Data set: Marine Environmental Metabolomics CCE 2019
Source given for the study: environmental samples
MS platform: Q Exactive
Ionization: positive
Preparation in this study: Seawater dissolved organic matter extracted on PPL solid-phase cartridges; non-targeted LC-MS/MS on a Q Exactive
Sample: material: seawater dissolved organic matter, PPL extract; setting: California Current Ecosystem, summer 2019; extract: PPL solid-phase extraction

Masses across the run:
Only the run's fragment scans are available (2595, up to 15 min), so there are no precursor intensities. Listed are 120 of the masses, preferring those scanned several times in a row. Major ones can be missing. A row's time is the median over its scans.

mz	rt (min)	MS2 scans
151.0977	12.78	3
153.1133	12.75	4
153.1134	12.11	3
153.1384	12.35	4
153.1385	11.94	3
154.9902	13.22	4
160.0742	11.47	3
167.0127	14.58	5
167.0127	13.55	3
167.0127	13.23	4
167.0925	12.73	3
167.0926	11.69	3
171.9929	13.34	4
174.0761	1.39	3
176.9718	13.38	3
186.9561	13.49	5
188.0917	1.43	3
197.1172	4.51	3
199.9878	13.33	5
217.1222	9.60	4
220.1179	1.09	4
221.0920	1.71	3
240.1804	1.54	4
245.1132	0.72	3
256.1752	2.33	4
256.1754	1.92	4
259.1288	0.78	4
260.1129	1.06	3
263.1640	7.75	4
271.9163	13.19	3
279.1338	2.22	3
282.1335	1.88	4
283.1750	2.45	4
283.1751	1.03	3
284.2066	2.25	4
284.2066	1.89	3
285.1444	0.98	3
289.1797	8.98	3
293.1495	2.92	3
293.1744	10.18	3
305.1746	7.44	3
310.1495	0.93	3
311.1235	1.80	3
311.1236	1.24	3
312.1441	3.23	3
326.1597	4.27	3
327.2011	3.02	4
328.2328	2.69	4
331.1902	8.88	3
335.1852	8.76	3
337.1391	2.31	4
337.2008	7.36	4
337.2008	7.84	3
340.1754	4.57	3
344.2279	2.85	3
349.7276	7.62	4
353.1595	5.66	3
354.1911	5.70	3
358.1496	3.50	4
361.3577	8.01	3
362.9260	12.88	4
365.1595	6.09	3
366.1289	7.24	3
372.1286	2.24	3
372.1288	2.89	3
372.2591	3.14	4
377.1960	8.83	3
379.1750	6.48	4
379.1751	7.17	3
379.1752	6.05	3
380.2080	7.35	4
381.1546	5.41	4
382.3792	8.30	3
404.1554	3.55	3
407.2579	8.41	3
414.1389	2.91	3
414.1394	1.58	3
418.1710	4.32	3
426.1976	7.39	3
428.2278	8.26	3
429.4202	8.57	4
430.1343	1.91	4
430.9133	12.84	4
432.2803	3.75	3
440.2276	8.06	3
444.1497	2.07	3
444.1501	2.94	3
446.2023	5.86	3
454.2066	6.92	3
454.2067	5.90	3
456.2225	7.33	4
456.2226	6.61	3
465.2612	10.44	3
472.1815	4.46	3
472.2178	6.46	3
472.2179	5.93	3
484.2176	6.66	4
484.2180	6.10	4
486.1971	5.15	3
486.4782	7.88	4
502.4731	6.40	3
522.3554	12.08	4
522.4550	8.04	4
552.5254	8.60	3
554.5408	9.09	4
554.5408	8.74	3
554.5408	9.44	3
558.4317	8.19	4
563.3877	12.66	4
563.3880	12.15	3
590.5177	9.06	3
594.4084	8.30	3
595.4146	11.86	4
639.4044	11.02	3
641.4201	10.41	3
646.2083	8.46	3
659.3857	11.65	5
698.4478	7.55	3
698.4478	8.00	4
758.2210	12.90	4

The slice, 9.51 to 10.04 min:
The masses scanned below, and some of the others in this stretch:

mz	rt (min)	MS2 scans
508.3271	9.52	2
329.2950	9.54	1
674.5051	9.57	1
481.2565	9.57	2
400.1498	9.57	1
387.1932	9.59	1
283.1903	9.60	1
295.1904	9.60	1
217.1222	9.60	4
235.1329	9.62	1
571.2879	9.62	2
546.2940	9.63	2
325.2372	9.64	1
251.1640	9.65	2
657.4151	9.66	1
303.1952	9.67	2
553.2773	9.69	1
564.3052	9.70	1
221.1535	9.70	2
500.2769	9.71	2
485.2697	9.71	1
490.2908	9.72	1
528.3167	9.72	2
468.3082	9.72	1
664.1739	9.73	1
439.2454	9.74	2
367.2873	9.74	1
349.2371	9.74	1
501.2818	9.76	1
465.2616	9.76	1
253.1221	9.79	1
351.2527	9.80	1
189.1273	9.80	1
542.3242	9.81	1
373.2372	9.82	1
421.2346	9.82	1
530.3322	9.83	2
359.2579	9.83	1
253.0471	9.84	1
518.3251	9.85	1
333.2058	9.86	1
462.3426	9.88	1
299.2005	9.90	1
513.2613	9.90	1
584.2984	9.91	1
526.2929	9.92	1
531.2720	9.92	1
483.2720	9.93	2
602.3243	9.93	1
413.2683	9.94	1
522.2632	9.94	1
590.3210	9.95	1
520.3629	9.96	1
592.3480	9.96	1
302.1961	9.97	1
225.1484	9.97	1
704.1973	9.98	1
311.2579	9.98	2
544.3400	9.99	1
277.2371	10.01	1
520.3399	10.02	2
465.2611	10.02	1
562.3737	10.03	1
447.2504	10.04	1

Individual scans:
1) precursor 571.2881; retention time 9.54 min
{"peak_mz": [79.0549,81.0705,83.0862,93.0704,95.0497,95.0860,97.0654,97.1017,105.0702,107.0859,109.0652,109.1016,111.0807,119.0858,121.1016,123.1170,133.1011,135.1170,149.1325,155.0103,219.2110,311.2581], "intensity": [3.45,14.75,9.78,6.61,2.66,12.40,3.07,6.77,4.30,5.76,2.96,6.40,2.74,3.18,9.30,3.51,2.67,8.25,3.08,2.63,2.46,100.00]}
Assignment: Tentatively the lipid LPI 16:1 (C25H47O12P, [M+H]+). (p = 0.61).
Peak assignments:
81.0705: C6H9+
83.0862: C6H11+
93.0704: C7H9+
95.0860: C7H11+
97.1017: C7H13+
105.0702: C8H9+
107.0859: C8H11+
109.1016: C8H13+
121.1016: C9H13+
135.1170: C10H15+
311.2581: C19H35O3+

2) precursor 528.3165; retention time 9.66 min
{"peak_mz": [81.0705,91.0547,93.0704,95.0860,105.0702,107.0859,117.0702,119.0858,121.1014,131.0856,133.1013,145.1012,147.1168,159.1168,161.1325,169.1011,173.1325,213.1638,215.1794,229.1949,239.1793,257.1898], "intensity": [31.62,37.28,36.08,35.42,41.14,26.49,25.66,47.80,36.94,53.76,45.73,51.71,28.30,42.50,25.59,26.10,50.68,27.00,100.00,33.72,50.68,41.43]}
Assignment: Best ion formula, uncertain: C27H46NO9+. (p = 0.60).
Peak assignments:
81.0705: C6H9+
91.0547: C7H7+
93.0704: C7H9+
95.0860: C7H11+
105.0702: C8H9+
107.0859: C8H11+
117.0702: C9H9+
119.0858: C9H11+
121.1014: C9H13+
131.0856: C10H11+
133.1013: C10H13+
145.1012: C11H13+
147.1168: C11H15+
159.1168: C12H15+
161.1325: C12H17+
169.1011: C13H13+
173.1325: C13H17+
213.1638: C16H21+
215.1794: C16H23+
229.1949: C17H25+
239.1793: C18H23+
257.1898: C18H25O+

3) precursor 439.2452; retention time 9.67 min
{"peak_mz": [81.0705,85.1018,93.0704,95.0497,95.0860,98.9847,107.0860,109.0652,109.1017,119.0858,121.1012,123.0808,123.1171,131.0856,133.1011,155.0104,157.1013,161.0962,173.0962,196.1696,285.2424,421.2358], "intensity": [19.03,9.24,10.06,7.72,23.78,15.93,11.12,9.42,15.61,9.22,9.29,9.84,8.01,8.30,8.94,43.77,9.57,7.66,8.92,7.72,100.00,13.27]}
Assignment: Probably LPG 14:0, C20H41O9P, as [M+H-H2O]+. (p = 0.70).
Peak assignments:
81.0705: C6H9+
85.1018: C6H13+
93.0704: C7H9+
95.0497: C6H7O+
95.0860: C7H11+
98.9847: H4O4P+
107.0860: C8H11+
109.0652: C7H9O+
109.1017: C8H13+
119.0858: C9H11+
121.1012: C9H13+
123.0808: C8H11O+
123.1171: C9H15+
131.0856: C10H11+
133.1011: C10H13+
155.0104: C3H8O5P+
157.1013: C12H13+
161.0962: C11H13O+
173.0962: C12H13O+
285.2424: C17H33O3+ (loss of C3H7O5P)
421.2358: C20H38O7P+ (loss of H2O)

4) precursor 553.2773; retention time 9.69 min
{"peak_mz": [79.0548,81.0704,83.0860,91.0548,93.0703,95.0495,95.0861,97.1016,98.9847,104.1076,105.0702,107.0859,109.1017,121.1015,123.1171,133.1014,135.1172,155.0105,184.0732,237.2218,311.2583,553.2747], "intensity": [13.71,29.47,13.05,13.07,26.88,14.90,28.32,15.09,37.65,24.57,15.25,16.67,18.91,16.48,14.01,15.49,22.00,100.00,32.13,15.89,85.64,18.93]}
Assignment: Comes out with scan 1, and the two masses fit one molecule, C25H47O12P, as [M+H]+ there and [M+H-H2O]+ here. Going by this scan only: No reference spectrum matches. No formula scored well. By mass alone: 135.1172 C10H15+, 133.1014 C10H13+, 123.1171 C9H15+, 121.1015 C9H13+, 109.1017 C8H13+, 107.0859 C8H11+, 105.0702 C8H9+, 104.1076 C5H14NO+, 97.1016 C7H13+, 95.0861 C7H11+, 95.0495 C6H7O+, 93.0703 C7H9+, 91.0548 C7H7+, 83.0860 C6H11+, 81.0704 C6H9+, 79.0548 C6H7+. Possible markers: 104.1076 (choline).

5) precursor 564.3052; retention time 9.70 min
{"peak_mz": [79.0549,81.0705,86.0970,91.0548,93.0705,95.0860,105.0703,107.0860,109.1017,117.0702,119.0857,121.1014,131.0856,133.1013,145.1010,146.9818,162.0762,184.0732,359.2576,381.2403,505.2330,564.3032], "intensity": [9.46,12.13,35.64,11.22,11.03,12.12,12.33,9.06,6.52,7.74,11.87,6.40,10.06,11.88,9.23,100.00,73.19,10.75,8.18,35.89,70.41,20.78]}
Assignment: Probably LPC 20:5, C28H48NO7P, as [M+Na]+. (p = 0.77).
Peak assignments:
79.0549: C6H7+
81.0705: C6H9+
86.0970: C5H12N+
91.0548: C7H7+
93.0705: C7H9+
95.0860: C7H11+
105.0703: C8H9+
107.0860: C8H11+
109.1017: C8H13+
117.0702: C9H9+
119.0857: C9H11+
121.1014: C9H13+
131.0856: C10H11+
133.1013: C10H13+
145.1010: C11H13+
146.9818: C2H5NaO4P+
162.0762: C6H12NO4+
359.2576: C21H36NaO3+
505.2330: C25H39NaO7P+ (loss of C3H9N)
564.3032: precursor

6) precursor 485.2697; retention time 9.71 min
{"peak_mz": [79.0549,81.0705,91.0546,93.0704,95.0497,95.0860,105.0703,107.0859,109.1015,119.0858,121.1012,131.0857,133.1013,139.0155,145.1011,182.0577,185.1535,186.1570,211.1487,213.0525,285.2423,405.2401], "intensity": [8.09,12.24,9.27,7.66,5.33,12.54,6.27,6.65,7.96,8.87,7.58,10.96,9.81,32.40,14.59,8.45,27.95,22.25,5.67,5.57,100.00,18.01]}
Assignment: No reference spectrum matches. No formula scored well. By mass alone: 145.1011 C11H13+, 133.1013 C10H13+, 131.0857 C10H11+, 121.1012 C9H13+, 119.0858 C9H11+, 109.1015 C8H13+, 107.0859 C8H11+, 105.0703 C8H9+, 95.0860 C7H11+, 95.0497 C6H7O+, 93.0704 C7H9+, 91.0546 C7H7+, 81.0705 C6H9+.

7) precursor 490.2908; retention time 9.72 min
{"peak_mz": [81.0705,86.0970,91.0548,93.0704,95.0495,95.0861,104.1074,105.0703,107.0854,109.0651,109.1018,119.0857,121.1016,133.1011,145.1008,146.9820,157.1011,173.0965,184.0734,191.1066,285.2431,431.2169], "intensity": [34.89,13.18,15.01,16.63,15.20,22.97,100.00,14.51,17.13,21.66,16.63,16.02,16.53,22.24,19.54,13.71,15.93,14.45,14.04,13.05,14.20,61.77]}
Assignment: Probably LPC 14:0, C22H46NO7P, as [M+Na]+. (p = 0.72).
Peak assignments:
81.0705: C6H9+
86.0970: C5H12N+
91.0548: C7H7+
93.0704: C7H9+
95.0495: C6H7O+
95.0861: C7H11+
104.1074: C5H14NO+
105.0703: C8H9+
107.0854: C8H11+
109.0651: C7H9O+
109.1018: C8H13+
119.0857: C9H11+
121.1016: C9H13+
133.1011: C10H13+
145.1008: C11H13+
146.9820: C2H5NaO4P+
157.1011: C12H13+
173.0965: C12H13O+
191.1066: C12H15O2+
285.2431: C17H33O3+
431.2169: C19H37NaO7P+ (loss of C3H9N)

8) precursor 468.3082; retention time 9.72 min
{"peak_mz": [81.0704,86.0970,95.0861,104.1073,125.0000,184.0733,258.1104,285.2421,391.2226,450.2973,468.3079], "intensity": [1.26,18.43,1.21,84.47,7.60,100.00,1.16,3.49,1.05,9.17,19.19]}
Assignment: Elutes with scan 7, and together they fit one molecule, C22H46NO7P, as [M+Na]+ there and [M+H]+ here. [M+H]+ of LPC 14:0, C22H46NO7P (rule-based lipid annotation).
Peak assignments:
86.0970: C5H12N+
104.1073: C5H14NO+
125.0000: C2H6O4P+
184.0733: C5H15NO4P+
468.3079: precursor

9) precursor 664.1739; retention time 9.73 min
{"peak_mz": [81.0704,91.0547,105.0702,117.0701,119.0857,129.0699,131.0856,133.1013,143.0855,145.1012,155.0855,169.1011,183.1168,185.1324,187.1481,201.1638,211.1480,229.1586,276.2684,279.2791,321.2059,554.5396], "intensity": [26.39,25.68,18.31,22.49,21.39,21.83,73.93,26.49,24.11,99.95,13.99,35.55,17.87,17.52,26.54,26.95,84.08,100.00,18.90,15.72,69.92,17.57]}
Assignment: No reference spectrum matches. No formula scored well. By mass alone: 155.0855 C12H11+, 145.1012 C11H13+, 143.0855 C11H11+, 133.1013 C10H13+, 131.0856 C10H11+, 129.0699 C10H9+, 119.0857 C9H11+, 117.0701 C9H9+, 105.0702 C8H9+, 91.0547 C7H7+, 81.0704 C6H9+. Possible markers: 91.0547 (benzyl or tropylium).

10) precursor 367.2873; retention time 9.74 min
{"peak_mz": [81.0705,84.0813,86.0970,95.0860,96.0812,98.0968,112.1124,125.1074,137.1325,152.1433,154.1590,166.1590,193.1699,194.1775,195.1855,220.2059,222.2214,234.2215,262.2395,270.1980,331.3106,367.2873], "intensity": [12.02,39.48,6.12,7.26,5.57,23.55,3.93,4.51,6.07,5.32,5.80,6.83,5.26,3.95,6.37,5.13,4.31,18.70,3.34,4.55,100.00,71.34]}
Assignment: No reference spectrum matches. No formula scored well. Mass differences fit HCl to 331.3106. By mass alone: 166.1590 C11H20N+, 154.1590 C10H20N+, 137.1325 C10H17+, 98.0968 C6H12N+, 96.0812 C6H10N+, 95.0860 C7H11+, 86.0970 C5H12N+, 84.0813 C5H10N+, 81.0705 C6H9+. Possible markers: 84.0813 (lysine or pipecolate immonium).

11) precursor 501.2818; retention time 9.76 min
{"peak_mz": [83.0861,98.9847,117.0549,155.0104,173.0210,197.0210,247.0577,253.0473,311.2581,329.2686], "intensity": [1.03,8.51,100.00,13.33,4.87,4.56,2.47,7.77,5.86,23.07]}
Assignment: Tentatively the lipid LPG 16:0;O (C22H45O10P, [M+H]+). (p = 0.63).
Peak assignments:
98.9847: H4O4P+
117.0549: C5H9O3+
155.0104: C3H8O5P+
173.0210: C3H10O6P+
197.0210: C5H10O6P+
253.0473: C8H14O7P+
311.2581: C19H35O3+
329.2686: C19H37O4+ (loss of C3H9O6P)

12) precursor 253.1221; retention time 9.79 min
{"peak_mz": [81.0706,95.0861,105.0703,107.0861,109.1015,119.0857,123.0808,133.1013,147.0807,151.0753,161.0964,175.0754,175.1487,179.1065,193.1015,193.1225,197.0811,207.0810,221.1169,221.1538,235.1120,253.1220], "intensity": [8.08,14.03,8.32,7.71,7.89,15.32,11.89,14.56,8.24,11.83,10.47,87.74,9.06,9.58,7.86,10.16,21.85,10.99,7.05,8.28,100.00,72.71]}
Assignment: The ion is C17H17O2+. A better scan would help confirm this. (p = 0.98).
Peak assignments:
81.0706: C6H9+ (loss of C11H8O2)
95.0861: C7H11+ (loss of C10H6O2)
105.0703: C8H9+ (loss of C9H8O2)
107.0861: C8H11+ (loss of C9H6O2)
119.0857: C9H11+ (loss of C8H6O2)
123.0808: C8H11O+ (loss of C9H6O)
133.1013: C10H13+ (loss of C7H4O2)
147.0807: C10H11O+ (loss of C7H6O)
151.0753: C9H11O2+ (loss of C8H6)
161.0964: C11H13O+ (loss of C6H4O)
175.0754: C11H11O2+ (loss of C6H6)
193.1015: C15H13+ (loss of C2H4O2)
207.0810: C15H11O+ (loss of C2H6O)
235.1120: C17H15O+ (loss of H2O)
253.1220: precursor

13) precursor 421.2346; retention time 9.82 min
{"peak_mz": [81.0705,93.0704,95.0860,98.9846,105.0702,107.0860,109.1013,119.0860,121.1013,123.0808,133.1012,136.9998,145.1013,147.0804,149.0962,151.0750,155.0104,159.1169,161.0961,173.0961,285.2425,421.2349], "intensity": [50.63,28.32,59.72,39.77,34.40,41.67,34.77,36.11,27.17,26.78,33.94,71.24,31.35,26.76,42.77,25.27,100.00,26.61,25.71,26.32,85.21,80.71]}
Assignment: Probably LPG 14:0, C20H41O9P, as [M+H-2H2O]+. (p = 0.75).
Peak assignments:
81.0705: C6H9+
93.0704: C7H9+
95.0860: C7H11+
98.9846: H4O4P+
105.0702: C8H9+
107.0860: C8H11+
109.1013: C8H13+
119.0860: C9H11+
121.1013: C9H13+
123.0808: C8H11O+
133.1012: C10H13+
136.9998: C3H6O4P+
145.1013: C11H13+
147.0804: C10H11O+
149.0962: C10H13O+
151.0750: C9H11O2+
155.0104: C3H8O5P+
159.1169: C12H15+
161.0961: C11H13O+
173.0961: C12H13O+
285.2425: C17H33O3+ (loss of C3H5O4P)
421.2349: precursor

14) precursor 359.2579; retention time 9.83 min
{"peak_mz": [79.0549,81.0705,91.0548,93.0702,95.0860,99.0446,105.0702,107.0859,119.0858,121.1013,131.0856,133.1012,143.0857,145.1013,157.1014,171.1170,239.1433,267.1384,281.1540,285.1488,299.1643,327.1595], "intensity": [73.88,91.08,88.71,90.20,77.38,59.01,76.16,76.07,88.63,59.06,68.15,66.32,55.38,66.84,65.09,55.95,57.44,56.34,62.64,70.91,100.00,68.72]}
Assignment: Likely formula C23H34O3 ([M+H]+, ion C23H35O3+). (p = 0.84).
Peak assignments:
79.0549: C6H7+
81.0705: C6H9+
91.0548: C7H7+
93.0702: C7H9+
95.0860: C7H11+
99.0446: C5H7O2+
105.0702: C8H9+
107.0859: C8H11+
119.0858: C9H11+
121.1013: C9H13+
131.0856: C10H11+
133.1012: C10H13+
143.0857: C11H11+
145.1013: C11H13+
157.1014: C12H13+
171.1170: C13H15+ (loss of C10H20O3)

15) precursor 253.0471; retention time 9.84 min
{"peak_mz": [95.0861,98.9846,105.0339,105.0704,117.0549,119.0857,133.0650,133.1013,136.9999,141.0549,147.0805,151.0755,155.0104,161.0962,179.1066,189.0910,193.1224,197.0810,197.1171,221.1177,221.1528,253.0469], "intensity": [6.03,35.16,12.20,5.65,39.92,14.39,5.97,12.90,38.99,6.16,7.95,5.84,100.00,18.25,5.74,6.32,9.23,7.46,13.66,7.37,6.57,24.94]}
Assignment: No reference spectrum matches. Tentative formulas, best first: C8H14O7P+, score 0.62. If right, neutral C8H13O7P, [M+H]+. If C8H14O7P+: peaks explained: 155.0104 C3H8O5P+, 141.0549 C7H9O3+, 136.9999 C3H6O4P+, 117.0549 C5H9O3+, 105.0704 C8H9+, 105.0339 C7H5O+, 98.9846 H4O4P+, 95.0861 C7H11+.

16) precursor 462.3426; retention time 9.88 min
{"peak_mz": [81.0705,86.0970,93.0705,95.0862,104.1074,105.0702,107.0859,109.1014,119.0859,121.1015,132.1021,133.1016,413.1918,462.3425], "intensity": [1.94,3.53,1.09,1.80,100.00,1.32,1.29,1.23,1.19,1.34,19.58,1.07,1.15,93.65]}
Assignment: [M+H]+ of C24H47NO7; a weak lead is LDGCC 14:0, CCCCCCCCCCCCCC(=O)OCC(O)COC(OCC[N+](C)(C)C)C(=O)[O-] or something close to it. (p = 0.63).
Peak assignments:
104.1074: C5H14NO+
132.1021: C6H14NO2+
462.3425: precursor

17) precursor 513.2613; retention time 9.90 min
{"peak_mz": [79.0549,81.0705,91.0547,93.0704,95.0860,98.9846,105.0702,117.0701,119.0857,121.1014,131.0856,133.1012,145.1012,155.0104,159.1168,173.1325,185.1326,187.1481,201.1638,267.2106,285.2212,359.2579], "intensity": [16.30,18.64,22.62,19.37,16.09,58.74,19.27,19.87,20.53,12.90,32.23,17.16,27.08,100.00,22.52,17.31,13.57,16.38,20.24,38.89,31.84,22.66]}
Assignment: Best ion formula, uncertain: C26H42O8P+. (p = 0.78).
Peak assignments:
79.0549: C6H7+
81.0705: C6H9+
91.0547: C7H7+
93.0704: C7H9+
95.0860: C7H11+
98.9846: H4O4P+
105.0702: C8H9+
117.0701: C9H9+
119.0857: C9H11+
121.1014: C9H13+
131.0856: C10H11+
133.1012: C10H13+
145.1012: C11H13+
155.0104: C3H8O5P+
159.1168: C12H15+
173.1325: C13H17+
185.1326: C14H17+
187.1481: C14H19+
201.1638: C15H21+
267.2106: C20H27+
285.2212: C20H29O+
359.2579: C23H35O3+ (loss of C3H7O5P)

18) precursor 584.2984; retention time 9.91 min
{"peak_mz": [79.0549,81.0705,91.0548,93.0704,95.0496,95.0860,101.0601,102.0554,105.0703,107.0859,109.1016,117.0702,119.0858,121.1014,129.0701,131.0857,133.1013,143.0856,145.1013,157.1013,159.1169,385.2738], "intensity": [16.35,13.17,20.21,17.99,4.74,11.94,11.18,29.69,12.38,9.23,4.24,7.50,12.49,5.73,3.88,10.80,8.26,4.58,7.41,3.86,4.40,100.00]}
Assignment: Best ion formula, uncertain: C29H47NO9P+. (p = 0.82).
Peak assignments:
79.0549: C6H7+
81.0705: C6H9+
91.0548: C7H7+
93.0704: C7H9+
95.0496: C6H7O+
95.0860: C7H11+
101.0601: C5H9O2+
102.0554: C4H8NO2+
105.0703: C8H9+
107.0859: C8H11+
109.1016: C8H13+
117.0702: C9H9+
119.0858: C9H11+
121.1014: C9H13+
131.0857: C10H11+
133.1013: C10H13+
143.0856: C11H11+
145.1013: C11H13+
159.1169: C12H15+
385.2738: C25H37O3+ (loss of C4H10NO6P)

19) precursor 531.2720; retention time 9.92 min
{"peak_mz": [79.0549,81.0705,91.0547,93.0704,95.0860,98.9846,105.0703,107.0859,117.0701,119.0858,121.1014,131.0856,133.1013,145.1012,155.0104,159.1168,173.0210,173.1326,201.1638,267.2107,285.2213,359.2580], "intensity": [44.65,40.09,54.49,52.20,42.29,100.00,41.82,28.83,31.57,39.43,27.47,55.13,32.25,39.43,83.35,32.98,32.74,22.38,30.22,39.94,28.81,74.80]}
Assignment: Tentatively the lipid LPG 20:5 (C26H43O9P, [M+H]+). (p = 0.59).
Peak assignments:
79.0549: C6H7+
81.0705: C6H9+
91.0547: C7H7+
93.0704: C7H9+
95.0860: C7H11+
98.9846: H4O4P+
105.0703: C8H9+
107.0859: C8H11+
117.0701: C9H9+
119.0858: C9H11+
121.1014: C9H13+
131.0856: C10H11+
133.1013: C10H13+
145.1012: C11H13+
155.0104: C3H8O5P+
159.1168: C12H15+
173.0210: C3H10O6P+
173.1326: C13H17+
201.1638: C15H21+
267.2107: C20H27+
285.2213: C20H29O+
359.2580: C23H35O3+ (loss of C3H9O6P)

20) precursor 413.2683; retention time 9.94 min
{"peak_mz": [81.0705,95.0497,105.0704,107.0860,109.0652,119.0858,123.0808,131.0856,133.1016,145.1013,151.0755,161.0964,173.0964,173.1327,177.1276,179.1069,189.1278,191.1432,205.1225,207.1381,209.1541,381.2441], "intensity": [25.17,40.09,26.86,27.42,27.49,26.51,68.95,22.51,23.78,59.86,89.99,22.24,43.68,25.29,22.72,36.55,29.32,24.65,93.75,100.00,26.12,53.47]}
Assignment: The ion is C26H37O4+. (p = 0.98).
Peak assignments:
81.0705: C6H9+
95.0497: C6H7O+
105.0704: C8H9+
107.0860: C8H11+
109.0652: C7H9O+
119.0858: C9H11+
123.0808: C8H11O+
131.0856: C10H11+
133.1016: C10H13+
145.1013: C11H13+
151.0755: C9H11O2+
161.0964: C11H13O+
173.0964: C12H13O+
173.1327: C13H17+
177.1276: C12H17O+
179.1069: C11H15O2+
189.1278: C13H17O+
191.1432: C13H19O+
205.1225: C13H17O2+
207.1381: C13H19O2+
209.1541: C13H21O2+
381.2441: C25H33O3+ (loss of CH4O)

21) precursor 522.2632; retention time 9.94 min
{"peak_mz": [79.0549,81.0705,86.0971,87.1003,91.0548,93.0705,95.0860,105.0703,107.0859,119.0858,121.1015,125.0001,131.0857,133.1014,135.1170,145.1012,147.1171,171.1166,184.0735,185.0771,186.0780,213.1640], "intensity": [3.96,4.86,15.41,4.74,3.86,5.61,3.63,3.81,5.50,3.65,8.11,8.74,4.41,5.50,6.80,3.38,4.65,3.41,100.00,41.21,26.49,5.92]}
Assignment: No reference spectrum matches. No formula scored well. By mass alone: 135.1170 C10H15+, 133.1014 C10H13+, 121.1015 C9H13+, 107.0859 C8H11+, 93.0705 C7H9+, 86.0971 C5H12N+.

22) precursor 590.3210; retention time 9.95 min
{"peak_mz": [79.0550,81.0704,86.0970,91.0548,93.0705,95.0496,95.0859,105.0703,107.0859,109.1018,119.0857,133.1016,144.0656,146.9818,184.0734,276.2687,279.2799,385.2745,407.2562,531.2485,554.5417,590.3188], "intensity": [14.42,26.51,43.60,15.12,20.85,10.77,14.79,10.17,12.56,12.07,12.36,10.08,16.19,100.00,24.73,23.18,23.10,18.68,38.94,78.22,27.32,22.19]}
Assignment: Tentatively the lipid LPC 22:6 (C30H50NO7P, [M+Na]+). (p = 0.57).
Peak assignments:
79.0550: C6H7+
81.0704: C6H9+
86.0970: C5H12N+
91.0548: C7H7+
93.0705: C7H9+
95.0496: C6H7O+
95.0859: C7H11+
105.0703: C8H9+
107.0859: C8H11+
109.1018: C8H13+
119.0857: C9H11+
133.1016: C10H13+
144.0656: C6H10NO3+
146.9818: C2H5NaO4P+
276.2687: C19H34N+
385.2745: C25H37O3+
531.2485: C27H41NaO7P+ (loss of C3H9N)
590.3188: precursor

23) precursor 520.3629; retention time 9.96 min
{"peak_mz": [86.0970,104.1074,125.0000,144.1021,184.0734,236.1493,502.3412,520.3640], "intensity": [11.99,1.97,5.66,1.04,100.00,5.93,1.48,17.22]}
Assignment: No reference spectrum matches. Tentative formulas, best first: C30H50NO6+, score 0.87. If C30H50NO6+: fragment formulas: 236.1493 C10H22NO5+, 86.0970 C5H12N+.

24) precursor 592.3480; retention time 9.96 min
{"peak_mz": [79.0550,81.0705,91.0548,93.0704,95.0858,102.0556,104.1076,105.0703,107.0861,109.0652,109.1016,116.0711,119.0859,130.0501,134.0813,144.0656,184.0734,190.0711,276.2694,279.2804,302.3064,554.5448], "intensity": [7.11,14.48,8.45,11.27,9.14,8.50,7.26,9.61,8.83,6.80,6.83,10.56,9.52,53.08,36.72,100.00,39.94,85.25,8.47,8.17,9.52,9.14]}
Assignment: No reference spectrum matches. Tentative formulas, best first: C32H50NO9+, score 0.82. If C32H50NO9+: fragment formulas: 302.3064 C18H40NO2+, 276.2694 C19H34N+, 190.0711 C7H12NO5+, 119.0859 C9H11+, 109.1016 C8H13+, 109.0652 C7H9O+, 107.0861 C8H11+, 105.0703 C8H9+, 95.0858 C7H11+, 93.0704 C7H9+, 91.0548 C7H7+, 81.0705 C6H9+, 79.0550 C6H7+.

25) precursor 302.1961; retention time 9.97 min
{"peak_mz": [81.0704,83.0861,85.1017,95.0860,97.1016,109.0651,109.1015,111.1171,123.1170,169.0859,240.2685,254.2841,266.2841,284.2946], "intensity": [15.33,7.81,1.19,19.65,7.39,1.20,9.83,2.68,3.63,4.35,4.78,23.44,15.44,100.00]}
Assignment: Best ion formula, uncertain: C15H28NO5+. Much of the strong signal is not assigned to this ion.

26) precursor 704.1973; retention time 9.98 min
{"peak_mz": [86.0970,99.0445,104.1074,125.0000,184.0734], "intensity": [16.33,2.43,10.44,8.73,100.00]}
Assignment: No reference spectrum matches. No formula scored well. By mass alone: 104.1074 C5H14NO+, 86.0970 C5H12N+.

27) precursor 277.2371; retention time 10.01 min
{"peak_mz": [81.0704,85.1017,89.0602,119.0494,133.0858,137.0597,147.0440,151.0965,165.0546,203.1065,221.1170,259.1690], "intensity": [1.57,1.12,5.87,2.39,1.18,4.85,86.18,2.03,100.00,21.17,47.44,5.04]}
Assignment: The ion is C15H33O4+. Much of the strong signal is not assigned to this ion.

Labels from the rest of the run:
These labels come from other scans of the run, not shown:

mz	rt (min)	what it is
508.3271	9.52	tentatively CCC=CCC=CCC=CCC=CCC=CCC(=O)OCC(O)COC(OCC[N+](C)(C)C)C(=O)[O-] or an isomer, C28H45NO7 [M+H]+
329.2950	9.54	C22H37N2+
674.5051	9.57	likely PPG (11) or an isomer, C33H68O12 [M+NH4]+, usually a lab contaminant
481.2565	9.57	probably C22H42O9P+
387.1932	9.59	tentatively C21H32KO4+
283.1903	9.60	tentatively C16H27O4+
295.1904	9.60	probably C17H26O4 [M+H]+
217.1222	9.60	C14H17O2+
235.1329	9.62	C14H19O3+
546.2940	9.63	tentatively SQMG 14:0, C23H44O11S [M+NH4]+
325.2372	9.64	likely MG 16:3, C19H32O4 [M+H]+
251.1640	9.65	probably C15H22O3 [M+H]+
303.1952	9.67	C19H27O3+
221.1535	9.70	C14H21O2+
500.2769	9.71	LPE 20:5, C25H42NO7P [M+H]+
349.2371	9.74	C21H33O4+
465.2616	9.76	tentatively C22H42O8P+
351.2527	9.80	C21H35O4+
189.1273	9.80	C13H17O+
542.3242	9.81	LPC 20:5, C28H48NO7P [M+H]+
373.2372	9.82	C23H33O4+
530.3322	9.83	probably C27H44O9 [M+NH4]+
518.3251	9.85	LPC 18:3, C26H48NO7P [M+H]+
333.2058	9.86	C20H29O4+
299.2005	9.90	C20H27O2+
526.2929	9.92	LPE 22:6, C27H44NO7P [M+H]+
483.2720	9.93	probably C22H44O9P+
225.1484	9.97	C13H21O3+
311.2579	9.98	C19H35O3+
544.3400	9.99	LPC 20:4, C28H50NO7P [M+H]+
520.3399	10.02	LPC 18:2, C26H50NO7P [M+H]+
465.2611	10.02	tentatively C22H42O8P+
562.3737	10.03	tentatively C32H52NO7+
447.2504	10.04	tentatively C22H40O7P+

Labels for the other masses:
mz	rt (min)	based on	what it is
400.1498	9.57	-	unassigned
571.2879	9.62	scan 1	tentatively LPI 16:1, C25H47O12P [M+H]+
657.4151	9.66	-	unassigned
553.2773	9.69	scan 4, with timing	probably [M+H-H2O]+ of the molecule that gives 571.2879 (tentatively LPI 16:1)
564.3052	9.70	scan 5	likely LPC 20:5, C28H48NO7P [M+Na]+
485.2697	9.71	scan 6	unassigned
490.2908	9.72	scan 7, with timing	probably [M+Na]+ of the molecule that gives 468.3082 (LPC 14:0)
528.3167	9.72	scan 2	tentatively C27H46NO9+
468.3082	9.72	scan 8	LPC 14:0, C22H46NO7P [M+H]+
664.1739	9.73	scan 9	unassigned
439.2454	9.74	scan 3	likely LPG 14:0, C20H41O9P [M+H-H2O]+
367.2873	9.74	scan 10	unassigned
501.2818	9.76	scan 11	tentatively LPG 16:0;O, C22H45O10P [M+H]+
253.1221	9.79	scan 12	probably C17H17O2+
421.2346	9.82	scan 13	likely LPG 14:0, C20H41O9P [M+H-2H2O]+
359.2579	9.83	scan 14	probably C23H34O3 [M+H]+
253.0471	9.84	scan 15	unassigned
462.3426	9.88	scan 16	tentatively LDGCC 14:0 or an isomer, C24H47NO7 [M+H]+
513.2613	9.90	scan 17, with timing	probably [M+H-H2O]+ of the molecule that gives 531.2720 (tentatively LPG 20:5)
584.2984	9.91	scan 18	tentatively C29H47NO9P+
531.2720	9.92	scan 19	tentatively LPG 20:5, C26H43O9P [M+H]+
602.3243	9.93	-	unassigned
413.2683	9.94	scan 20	C26H37O4+
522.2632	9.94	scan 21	unassigned
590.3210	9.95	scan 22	tentatively LPC 22:6, C30H50NO7P [M+Na]+
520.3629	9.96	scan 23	unassigned
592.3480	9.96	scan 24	unassigned
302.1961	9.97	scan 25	tentatively C15H28NO5+ (the spectrum may be mixed)
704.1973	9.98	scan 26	unassigned
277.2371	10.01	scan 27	probably C15H33O4+ (the spectrum may be mixed)

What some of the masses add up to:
- At 9.62 min, 2 masses probably come from one molecule, tentatively LPI 16:1 (C25H47O12P): 571.2879 [M+H]+ and 553.2773 [M+H-H2O]+.
- At 9.72 min, 2 masses probably come from one molecule, LPC 14:0 (C22H46NO7P): 468.3082 [M+H]+ and 490.2908 [M+Na]+.
- At 9.92 min, 2 masses probably come from one molecule, tentatively LPG 20:5 (C26H43O9P): 531.2720 [M+H]+ and 513.2613 [M+H-H2O]+.